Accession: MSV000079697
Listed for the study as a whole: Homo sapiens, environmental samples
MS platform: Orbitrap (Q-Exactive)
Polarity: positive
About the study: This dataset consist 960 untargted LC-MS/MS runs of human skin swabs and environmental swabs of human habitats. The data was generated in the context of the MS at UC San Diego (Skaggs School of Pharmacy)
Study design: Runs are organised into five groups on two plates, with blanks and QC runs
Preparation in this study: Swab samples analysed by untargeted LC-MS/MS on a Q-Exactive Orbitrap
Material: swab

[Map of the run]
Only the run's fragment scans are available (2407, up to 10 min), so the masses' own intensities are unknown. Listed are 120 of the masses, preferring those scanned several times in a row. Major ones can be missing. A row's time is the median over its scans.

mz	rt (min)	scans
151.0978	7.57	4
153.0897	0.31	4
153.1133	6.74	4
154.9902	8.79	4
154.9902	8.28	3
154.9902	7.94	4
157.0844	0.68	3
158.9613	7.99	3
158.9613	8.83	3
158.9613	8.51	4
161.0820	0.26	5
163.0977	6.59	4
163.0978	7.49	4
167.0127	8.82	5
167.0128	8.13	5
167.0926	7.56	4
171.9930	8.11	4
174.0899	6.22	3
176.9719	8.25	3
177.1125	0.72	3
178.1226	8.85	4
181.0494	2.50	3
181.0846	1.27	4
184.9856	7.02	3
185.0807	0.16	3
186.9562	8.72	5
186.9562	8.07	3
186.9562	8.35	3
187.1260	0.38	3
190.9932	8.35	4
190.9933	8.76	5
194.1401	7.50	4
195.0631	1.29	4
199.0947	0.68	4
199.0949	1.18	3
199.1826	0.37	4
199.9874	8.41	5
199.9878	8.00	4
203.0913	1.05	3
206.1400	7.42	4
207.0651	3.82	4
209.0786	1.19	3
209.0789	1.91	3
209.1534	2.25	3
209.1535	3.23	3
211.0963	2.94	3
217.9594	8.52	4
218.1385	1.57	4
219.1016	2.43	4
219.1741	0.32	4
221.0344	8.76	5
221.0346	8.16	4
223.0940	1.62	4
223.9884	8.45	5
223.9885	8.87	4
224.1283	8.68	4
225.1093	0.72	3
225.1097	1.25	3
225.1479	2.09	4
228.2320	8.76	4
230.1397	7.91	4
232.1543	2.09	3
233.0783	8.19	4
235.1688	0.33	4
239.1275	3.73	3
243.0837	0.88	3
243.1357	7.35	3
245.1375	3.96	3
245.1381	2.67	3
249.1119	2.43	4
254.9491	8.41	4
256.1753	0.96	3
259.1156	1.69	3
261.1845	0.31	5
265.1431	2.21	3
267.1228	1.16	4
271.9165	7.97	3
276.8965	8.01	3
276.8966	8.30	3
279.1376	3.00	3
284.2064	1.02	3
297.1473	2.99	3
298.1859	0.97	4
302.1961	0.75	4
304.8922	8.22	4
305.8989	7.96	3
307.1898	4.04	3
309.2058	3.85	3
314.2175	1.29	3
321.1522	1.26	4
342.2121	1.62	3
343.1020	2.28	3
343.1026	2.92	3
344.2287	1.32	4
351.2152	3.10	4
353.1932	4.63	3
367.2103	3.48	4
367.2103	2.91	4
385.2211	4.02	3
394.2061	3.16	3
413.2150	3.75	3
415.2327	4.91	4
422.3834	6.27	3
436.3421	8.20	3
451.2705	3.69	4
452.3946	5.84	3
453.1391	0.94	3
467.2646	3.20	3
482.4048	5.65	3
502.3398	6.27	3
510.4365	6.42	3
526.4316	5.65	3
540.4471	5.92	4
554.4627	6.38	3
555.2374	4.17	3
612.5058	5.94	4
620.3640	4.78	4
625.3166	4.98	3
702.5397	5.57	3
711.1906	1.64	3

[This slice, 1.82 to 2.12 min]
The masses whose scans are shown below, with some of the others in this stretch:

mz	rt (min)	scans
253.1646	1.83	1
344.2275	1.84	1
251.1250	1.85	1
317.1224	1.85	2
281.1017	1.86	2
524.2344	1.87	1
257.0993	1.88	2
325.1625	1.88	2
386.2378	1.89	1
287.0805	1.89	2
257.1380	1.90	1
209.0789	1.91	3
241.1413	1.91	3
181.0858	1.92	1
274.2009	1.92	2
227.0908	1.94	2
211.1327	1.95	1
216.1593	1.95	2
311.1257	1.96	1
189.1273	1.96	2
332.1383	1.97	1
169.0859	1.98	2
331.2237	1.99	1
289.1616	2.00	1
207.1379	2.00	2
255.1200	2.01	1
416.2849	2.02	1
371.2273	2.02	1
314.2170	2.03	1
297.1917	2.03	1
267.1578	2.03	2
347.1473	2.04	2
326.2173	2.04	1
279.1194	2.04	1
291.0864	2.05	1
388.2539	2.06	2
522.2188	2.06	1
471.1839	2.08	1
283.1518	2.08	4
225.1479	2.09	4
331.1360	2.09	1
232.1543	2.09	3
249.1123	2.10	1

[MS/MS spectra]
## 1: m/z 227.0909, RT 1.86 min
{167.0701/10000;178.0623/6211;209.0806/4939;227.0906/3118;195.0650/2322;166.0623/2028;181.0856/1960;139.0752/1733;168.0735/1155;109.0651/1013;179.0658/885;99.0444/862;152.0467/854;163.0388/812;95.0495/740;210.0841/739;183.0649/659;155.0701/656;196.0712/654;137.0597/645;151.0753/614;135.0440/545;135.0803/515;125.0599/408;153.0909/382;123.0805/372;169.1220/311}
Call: The ion is C11H15O5+. Confidence 1.00.
Peaks:
227.0906 precursor
209.0806 C11H13O4+
195.0650 C10H11O4+
183.0649 C9H11O4+
181.0856 C10H13O3+
178.0623 C10H10O3+•
167.0701 C9H11O3+
166.0623 C9H10O3+•
163.0388 C9H7O3+
155.0701 C8H11O3+
151.0753 C9H11O2+
139.0752 C8H11O2+
137.0597 C8H9O2+
135.0803 C9H11O+
135.0440 C8H7O2+
125.0599 C7H9O2+
109.0651 C7H9O+
99.0444 C5H7O2+
95.0495 C6H7O+

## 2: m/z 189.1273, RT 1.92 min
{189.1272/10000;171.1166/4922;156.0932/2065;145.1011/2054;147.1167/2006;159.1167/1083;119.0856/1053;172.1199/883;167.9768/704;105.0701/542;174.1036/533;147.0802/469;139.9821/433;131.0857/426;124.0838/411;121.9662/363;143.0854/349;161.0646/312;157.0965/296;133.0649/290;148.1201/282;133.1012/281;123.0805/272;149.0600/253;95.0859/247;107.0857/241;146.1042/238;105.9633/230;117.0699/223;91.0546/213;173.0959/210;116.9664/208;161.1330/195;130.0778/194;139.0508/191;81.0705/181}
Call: The ion is C13H17O+. Confidence 1.00.
Peaks:
189.1272 precursor
174.1036 C12H14O+•
173.0959 C12H13O+
171.1166 C13H15+
159.1167 C12H15+
156.0932 C12H12+•
147.1167 C11H15+
147.0802 C10H11O+
145.1011 C11H13+
143.0854 C11H11+
133.1012 C10H13+
133.0649 C9H9O+
131.0857 C10H11+
119.0856 C9H11+
117.0699 C9H9+
107.0857 C8H11+
105.0701 C8H9+
95.0859 C7H11+
91.0546 C7H7+

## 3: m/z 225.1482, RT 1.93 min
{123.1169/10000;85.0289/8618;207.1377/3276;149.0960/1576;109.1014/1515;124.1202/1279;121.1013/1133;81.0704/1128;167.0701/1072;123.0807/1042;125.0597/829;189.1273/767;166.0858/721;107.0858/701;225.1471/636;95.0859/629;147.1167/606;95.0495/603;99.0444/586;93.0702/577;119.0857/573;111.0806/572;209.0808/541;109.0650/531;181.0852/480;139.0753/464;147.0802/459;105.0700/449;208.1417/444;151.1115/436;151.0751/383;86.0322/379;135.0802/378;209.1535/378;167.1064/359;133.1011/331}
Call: The ion is C13H21O3+. Confidence 1.00.
Peaks:
225.1471 precursor
207.1377 C13H19O2+
189.1273 C13H17O+
181.0852 C10H13O3+
167.0701 C9H11O3+
151.1115 C10H15O+
149.0960 C10H13O+
147.1167 C11H15+
147.0802 C10H11O+
139.0753 C8H11O2+
125.0597 C7H9O2+
123.1169 C9H15+
121.1013 C9H13+
119.0857 C9H11+
111.0806 C7H11O+
109.1014 C8H13+
109.0650 C7H9O+
107.0858 C8H11+
105.0700 C8H9+
99.0444 C5H7O2+
95.0859 C7H11+
95.0495 C6H7O+
93.0702 C7H9+
85.0289 C4H5O2+
81.0704 C6H9+

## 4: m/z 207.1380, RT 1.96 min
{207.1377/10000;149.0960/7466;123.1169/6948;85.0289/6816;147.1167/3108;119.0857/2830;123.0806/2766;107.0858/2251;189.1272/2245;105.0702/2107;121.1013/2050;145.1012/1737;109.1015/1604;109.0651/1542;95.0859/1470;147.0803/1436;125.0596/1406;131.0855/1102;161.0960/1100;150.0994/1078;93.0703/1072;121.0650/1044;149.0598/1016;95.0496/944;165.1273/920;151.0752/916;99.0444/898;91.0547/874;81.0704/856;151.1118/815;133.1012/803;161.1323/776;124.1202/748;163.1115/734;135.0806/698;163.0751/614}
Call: The ion is C13H19O2+. Confidence 0.99.
Peaks:
207.1377 precursor
189.1272 C13H17O+
165.1273 C11H17O+
163.1115 C11H15O+
163.0751 C10H11O2+
161.1323 C12H17+
161.0960 C11H13O+
151.1118 C10H15O+
151.0752 C9H11O2+
149.0960 C10H13O+
149.0598 C9H9O2+
147.1167 C11H15+
147.0803 C10H11O+
145.1012 C11H13+
135.0806 C9H11O+
133.1012 C10H13+
131.0855 C10H11+
125.0596 C7H9O2+
123.1169 C9H15+
121.1013 C9H13+
121.0650 C8H9O+
119.0857 C9H11+
109.1015 C8H13+
109.0651 C7H9O+
107.0858 C8H11+
105.0702 C8H9+
99.0444 C5H7O2+
95.0859 C7H11+
95.0496 C6H7O+
93.0703 C7H9+
91.0547 C7H7+
85.0289 C4H5O2+
81.0704 C6H9+

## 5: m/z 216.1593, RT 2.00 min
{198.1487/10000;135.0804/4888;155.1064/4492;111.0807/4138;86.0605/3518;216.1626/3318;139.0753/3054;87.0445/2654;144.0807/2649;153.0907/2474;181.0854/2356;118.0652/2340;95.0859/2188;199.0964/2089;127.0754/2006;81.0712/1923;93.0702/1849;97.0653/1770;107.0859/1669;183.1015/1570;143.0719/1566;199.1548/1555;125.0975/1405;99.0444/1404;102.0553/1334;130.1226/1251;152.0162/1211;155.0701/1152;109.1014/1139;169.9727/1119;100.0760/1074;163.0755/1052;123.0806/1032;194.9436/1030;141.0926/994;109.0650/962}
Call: Ion C11H22NO3+, likely [M+H]+ of C11H21NO3; structure open. Confidence 0.84.
Peaks:
198.1487 C11H20NO2+
155.1064 C9H15O2+
153.0907 C9H13O2+
139.0753 C8H11O2+
135.0804 C9H11O+
130.1226 C7H16NO+
127.0754 C7H11O2+
118.0652 C8H8N+
111.0807 C7H11O+
109.1014 C8H13+
109.0650 C7H9O+
107.0859 C8H11+
102.0553 C4H8NO2+
100.0760 C5H10NO+
99.0444 C5H7O2+
97.0653 C6H9O+
95.0859 C7H11+
93.0702 C7H9+
87.0445 C4H7O2+
86.0605 C4H8NO+

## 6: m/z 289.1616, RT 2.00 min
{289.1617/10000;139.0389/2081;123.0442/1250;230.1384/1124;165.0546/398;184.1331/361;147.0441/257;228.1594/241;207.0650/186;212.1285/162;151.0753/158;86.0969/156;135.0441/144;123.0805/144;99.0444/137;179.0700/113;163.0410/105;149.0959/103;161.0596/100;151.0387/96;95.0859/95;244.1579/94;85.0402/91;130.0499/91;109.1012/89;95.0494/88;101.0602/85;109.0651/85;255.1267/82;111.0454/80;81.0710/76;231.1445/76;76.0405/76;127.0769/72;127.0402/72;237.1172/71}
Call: The ion is C12H26NaO6+. This ion alone may not settle the call.

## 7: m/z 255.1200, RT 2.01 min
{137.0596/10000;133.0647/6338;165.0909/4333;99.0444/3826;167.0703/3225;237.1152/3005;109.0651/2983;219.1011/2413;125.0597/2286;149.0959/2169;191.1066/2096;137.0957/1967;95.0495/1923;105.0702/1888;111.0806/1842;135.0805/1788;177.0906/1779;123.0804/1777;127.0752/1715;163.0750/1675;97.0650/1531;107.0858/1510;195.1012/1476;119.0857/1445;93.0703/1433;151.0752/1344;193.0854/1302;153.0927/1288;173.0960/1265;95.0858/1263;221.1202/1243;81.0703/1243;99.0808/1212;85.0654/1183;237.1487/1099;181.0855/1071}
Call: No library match. Ranked ion formulas (unconfirmed): C11H20NaO5+, score 0.08. Low-mass fragments fit 127.0752 C7H11O2+, 119.0857 C9H11+, 111.0806 C7H11O+, 105.0702 C8H9+, 99.0808 C6H11O+, 99.0444 C5H7O2+, 97.0650 C6H9O+, 95.0858 C7H11+, 93.0703 C7H9+, 85.0654 C5H9O+, 81.0703 C6H9+.

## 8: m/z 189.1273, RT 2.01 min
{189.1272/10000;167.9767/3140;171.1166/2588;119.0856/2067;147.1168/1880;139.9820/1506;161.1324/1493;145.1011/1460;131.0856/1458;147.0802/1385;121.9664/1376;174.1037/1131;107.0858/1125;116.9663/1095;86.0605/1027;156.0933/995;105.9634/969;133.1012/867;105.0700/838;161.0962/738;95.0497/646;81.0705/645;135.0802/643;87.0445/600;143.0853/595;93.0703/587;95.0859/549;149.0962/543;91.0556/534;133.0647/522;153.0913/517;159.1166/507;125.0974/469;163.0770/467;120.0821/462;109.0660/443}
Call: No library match. No formula scored well. Neutral losses: H2O to 171.1166, CO to 161.1324, C2H2O to 147.1168, C3H6 to 147.0802. Low-mass fragments fit 171.1166 C13H15+, 161.1324 C12H17+, 159.1166 C12H15+, 149.0962 C10H13O+, 147.1168 C11H15+, 145.1011 C11H13+, 143.0853 C11H11+, 135.0802 C9H11O+, 133.1012 C10H13+, 131.0856 C10H11+, 119.0856 C9H11+, 107.0858 C8H11+, 105.0700 C8H9+, 95.0859 C7H11+, 95.0497 C6H7O+, 93.0703 C7H9+, 81.0705 C6H9+.

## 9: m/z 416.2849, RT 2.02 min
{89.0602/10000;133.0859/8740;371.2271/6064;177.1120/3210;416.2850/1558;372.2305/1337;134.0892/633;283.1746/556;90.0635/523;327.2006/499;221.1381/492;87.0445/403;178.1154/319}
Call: Ion C18H42NO9+, likely [M+NH4]+ of C18H38O9; structure open. Confidence 0.84.
Peaks:
416.2850 precursor
371.2271 C16H35O9+
327.2006 C14H31O8+
283.1746 C12H27O7+
221.1381 C10H21O5+
177.1120 C8H17O4+
133.0859 C6H13O3+
89.0602 C4H9O2+
87.0445 C4H7O2+
Ranked candidates for C18H38O9 [M+NH4]+:
3,6,9,12,15,18,21,24-octaoxahexacosan-1-ol, CCOCCOCCOCCOCCOCCOCCOCCOCCO: 0.41
none of these: 0.59

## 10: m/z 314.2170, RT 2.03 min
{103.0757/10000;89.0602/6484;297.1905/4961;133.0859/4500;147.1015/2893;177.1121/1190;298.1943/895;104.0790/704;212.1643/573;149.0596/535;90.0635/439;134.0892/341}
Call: Likely hexaethylene glycol monomethyl ether, COCCOCCOCCOCCOCCOCCO (C13H28O7, [M+NH4]+). Confidence 0.79. Class: Organooxygen compounds.
Peaks:
297.1905 C13H29O7+
212.1643 C12H22NO2+
149.0596 C9H9O2+
147.1015 C7H15O3+ (piece *CCOCCOCCOC)
133.0859 C6H13O3+
103.0757 C5H11O2+ (piece *CCOCCOC)
89.0602 C4H9O2+
Ranked candidates for C13H28O7 [M+NH4]+:
hexaethylene glycol monomethyl ether, COCCOCCOCCOCCOCCOCCO: 0.79
none of these: 0.21

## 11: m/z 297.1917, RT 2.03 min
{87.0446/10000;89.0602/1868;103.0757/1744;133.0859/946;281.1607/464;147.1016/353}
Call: Tentatively hexaethylene glycol monomethyl ether, COCCOCCOCCOCCOCCOCCO (C13H28O7, [M+H]+). Confidence 0.57.
Peaks:
281.1607 C12H25O7+
133.0859 C6H13O3+
103.0757 C5H11O2+
89.0602 C4H9O2+
87.0446 C4H7O2+
Ranked candidates for C13H28O7 [M+H]+:
hexaethylene glycol monomethyl ether, COCCOCCOCCOCCOCCOCCO: 0.57
none of these: 0.43

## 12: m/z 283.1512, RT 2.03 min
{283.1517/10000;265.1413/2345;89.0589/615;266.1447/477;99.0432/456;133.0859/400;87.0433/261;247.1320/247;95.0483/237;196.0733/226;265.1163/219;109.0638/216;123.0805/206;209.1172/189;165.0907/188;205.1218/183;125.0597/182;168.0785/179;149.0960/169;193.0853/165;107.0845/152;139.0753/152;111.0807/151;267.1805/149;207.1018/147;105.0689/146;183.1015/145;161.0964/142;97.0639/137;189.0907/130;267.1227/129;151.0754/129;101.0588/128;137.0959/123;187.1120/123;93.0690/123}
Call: Ion C13H24NaO5+, likely [M+Na]+ of C13H24O5; structure open. Confidence 0.83.
Peaks:
283.1517 precursor
265.1413 C13H22NaO4+
209.1172 C12H17O3+
205.1218 C13H17O2+
187.1120 C13H15O+
183.1015 C10H15O3+
165.0907 C10H13O2+
161.0964 C11H13O+
151.0754 C9H11O2+
149.0960 C10H13O+
139.0753 C8H11O2+
137.0959 C9H13O+
133.0859 C6H13O3+
125.0597 C7H9O2+
111.0807 C7H11O+
105.0689 C8H9+
101.0588 C5H9O2+
99.0432 C5H7O2+
97.0639 C6H9O+
95.0483 C6H7O+
93.0690 C7H9+
89.0589 C4H9O2+
87.0433 C4H7O2+

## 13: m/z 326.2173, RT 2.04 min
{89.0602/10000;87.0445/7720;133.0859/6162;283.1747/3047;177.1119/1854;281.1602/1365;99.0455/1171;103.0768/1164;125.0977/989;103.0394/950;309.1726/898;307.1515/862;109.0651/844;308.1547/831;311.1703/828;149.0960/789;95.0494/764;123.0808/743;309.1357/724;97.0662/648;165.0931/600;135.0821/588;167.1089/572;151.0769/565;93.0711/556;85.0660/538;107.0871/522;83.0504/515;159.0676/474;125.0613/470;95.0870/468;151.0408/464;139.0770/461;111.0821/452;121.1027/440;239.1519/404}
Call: Tentative composition C14H32NO7+. Confidence 0.63.
Peaks:
283.1747 C12H27O7+
281.1602 C12H25O7+
177.1119 C8H17O4+
149.0960 C10H13O+
133.0859 C6H13O3+
109.0651 C7H9O+
103.0394 C4H7O3+
95.0494 C6H7O+
89.0602 C4H9O2+
87.0445 C4H7O2+

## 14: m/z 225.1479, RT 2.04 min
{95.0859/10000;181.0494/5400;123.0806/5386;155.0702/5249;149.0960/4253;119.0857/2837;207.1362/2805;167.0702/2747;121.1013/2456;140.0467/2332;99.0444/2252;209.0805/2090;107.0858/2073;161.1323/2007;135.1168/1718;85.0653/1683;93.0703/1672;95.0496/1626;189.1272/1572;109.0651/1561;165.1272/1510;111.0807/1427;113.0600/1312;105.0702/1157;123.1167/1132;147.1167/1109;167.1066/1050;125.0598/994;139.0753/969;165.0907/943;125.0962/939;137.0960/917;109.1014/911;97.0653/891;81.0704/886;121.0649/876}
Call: Ion C13H21O3+, likely [M+H]+ of C13H20O3; structure open. Confidence 0.96.
Peaks:
189.1272 C13H17O+
167.1066 C10H15O2+
167.0702 C9H11O3+
165.1272 C11H17O+
165.0907 C10H13O2+
161.1323 C12H17+
155.0702 C8H11O3+
149.0960 C10H13O+
147.1167 C11H15+
140.0467 C7H8O3+•
139.0753 C8H11O2+
137.0960 C9H13O+
135.1168 C10H15+
125.0598 C7H9O2+
123.1167 C9H15+
121.1013 C9H13+
121.0649 C8H9O+
119.0857 C9H11+
113.0600 C6H9O2+
111.0807 C7H11O+
109.1014 C8H13+
109.0651 C7H9O+
107.0858 C8H11+
105.0702 C8H9+
99.0444 C5H7O2+
97.0653 C6H9O+
95.0859 C7H11+
95.0496 C6H7O+
93.0703 C7H9+
85.0653 C5H9O+
81.0704 C6H9+

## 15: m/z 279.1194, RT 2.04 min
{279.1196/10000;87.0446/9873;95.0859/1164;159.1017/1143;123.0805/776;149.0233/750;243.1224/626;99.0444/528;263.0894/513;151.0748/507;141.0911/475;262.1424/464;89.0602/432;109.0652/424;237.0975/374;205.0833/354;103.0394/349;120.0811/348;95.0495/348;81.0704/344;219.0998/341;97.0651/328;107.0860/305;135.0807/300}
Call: Tentative composition C13H20NaO5+. This ion alone may not settle the call. Confidence 0.82.
Peaks:
279.1196 precursor
263.0894 C12H16NaO5+
243.1224 C12H19O5+
159.1017 C8H15O3+
151.0748 C9H11O2+
149.0233 C8H5O3+
141.0911 C8H13O2+
109.0652 C7H9O+
99.0444 C5H7O2+
95.0859 C7H11+
89.0602 C4H9O2+
87.0446 C4H7O2+

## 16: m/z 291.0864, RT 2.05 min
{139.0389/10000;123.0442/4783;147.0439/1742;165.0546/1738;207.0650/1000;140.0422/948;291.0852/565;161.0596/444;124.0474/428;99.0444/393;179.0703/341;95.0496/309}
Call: C15H14O6, seen as [M+H]+. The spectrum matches epicatechin, Oc1cc(O)c2c(c1)OC(c1ccc(O)c(O)c1)C(O)C2 (MSI level 2). Alternative with the same formula: 3`,4,4`,5,7-Pentahydroxyflavan (Oc1cc(O)c2c(c1)OC(c1ccc(O)c(O)c1)CC2O).
Peaks:
291.0852 precursor
207.0650 C11H11O4+
179.0703 C10H11O3+
165.0546 C9H9O3+
161.0596 C10H9O2+
147.0439 C9H7O2+
139.0389 C7H7O3+
123.0442 C7H7O2+
95.0496 C6H7O+

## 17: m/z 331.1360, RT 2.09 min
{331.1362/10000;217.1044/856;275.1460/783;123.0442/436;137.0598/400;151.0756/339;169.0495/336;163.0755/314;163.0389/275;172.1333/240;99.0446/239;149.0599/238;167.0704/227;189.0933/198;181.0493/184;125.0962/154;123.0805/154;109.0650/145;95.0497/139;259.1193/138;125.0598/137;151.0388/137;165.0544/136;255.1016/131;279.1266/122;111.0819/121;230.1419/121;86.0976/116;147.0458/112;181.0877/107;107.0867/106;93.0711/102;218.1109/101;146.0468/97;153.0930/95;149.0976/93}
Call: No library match. No formula scored well. Low-mass fragments fit 172.1333 C9H18NO2+, 125.0598 C7H9O2+, 123.0442 C7H7O2+, 109.0650 C7H9O+, 99.0446 C5H7O2+, 95.0497 C6H7O+.

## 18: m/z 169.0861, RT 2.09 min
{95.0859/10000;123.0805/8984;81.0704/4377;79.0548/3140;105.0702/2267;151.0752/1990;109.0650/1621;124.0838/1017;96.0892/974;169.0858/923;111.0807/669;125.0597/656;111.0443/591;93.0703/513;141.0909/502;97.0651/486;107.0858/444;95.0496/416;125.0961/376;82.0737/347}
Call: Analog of Terrein (CCCC1CC(=O)C(=O)C1=O); mass difference +14.0157, +CH2. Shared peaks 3, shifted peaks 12. So [M+H]+ of C9H12O3. Likely change: one more CH2 (methylated form or homolog). The formula is firmer than the structure.
Peaks:
169.0858 precursor
151.0752 C9H11O2+
141.0909 C8H13O2+
125.0597 C7H9O2+
111.0807 C7H11O+
111.0443 C6H7O2+
109.0650 C7H9O+
107.0858 C8H11+
105.0702 C8H9+
97.0651 C6H9O+
95.0859 C7H11+
95.0496 C6H7O+
93.0703 C7H9+
81.0704 C6H9+
79.0548 C6H7+

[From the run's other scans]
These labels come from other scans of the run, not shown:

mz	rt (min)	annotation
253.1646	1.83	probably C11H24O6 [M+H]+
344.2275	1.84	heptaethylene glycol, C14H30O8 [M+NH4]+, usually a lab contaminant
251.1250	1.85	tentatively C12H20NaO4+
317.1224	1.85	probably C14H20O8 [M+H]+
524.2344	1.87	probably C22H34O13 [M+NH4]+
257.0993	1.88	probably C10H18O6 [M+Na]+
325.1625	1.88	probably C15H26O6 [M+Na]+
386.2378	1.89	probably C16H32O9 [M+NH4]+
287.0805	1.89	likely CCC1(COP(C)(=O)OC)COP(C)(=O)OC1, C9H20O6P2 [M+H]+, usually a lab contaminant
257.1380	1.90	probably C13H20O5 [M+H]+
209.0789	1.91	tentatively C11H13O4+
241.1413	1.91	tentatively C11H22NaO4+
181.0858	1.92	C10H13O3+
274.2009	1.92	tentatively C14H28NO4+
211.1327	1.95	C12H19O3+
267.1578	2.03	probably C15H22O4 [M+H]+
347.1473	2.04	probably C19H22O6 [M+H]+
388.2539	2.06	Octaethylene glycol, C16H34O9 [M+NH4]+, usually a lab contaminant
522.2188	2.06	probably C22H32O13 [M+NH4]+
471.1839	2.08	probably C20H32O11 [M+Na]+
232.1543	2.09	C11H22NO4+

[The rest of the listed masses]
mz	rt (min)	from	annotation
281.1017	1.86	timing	probably [M+H-2H2O]+ of the molecule that gives 317.1224 (C14H20O8)
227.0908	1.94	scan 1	C11H15O5+
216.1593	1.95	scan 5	probably C11H21NO3 [M+H]+
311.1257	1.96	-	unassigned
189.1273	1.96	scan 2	C13H17O+
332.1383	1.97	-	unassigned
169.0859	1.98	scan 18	probably C9H12O3 [M+H]+
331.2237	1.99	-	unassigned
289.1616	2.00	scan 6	probably C12H26NaO6+
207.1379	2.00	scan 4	C13H19O2+
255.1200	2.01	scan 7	unassigned
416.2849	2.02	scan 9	probably C18H38O9 [M+NH4]+, in a PEG-type series, so probably a contaminant
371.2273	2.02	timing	probably [M+H]+ of the molecule that gives 388.2539 (Octaethylene glycol), usually a lab contaminant
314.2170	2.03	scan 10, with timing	probably [M+NH4]+ of the molecule that gives 297.1917 (tentatively hexaethylene glycol monomethyl ether), usually a lab contaminant
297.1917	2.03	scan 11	tentatively hexaethylene glycol monomethyl ether, C13H28O7 [M+H]+, usually a lab contaminant
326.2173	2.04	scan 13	tentatively C14H32NO7+
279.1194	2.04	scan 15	tentatively C13H20NaO5+
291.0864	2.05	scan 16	putatively epicatechin or an isomer, C15H14O6 [M+H]+
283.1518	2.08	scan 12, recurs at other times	probably C13H24O5 [M+Na]+ (perhaps background, or a peak's tail)
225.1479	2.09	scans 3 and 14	probably C13H20O3 [M+H]+
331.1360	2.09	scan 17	unassigned
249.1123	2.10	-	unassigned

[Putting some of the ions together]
- At 1.85 min, 2 masses probably come from one molecule, C14H20O8: 317.1224 [M+H]+ and 281.1017 [M+H-2H2O]+.
- At 2.03 min, 2 masses probably come from one molecule, tentatively hexaethylene glycol monomethyl ether (C13H28O7), usually a lab contaminant: 297.1917 [M+H]+ and 314.2170 [M+NH4]+.
- At 2.06 min, 2 masses probably come from one molecule, Octaethylene glycol (C16H34O9), usually a lab contaminant: 388.2539 [M+NH4]+ and 371.2273 [M+H]+.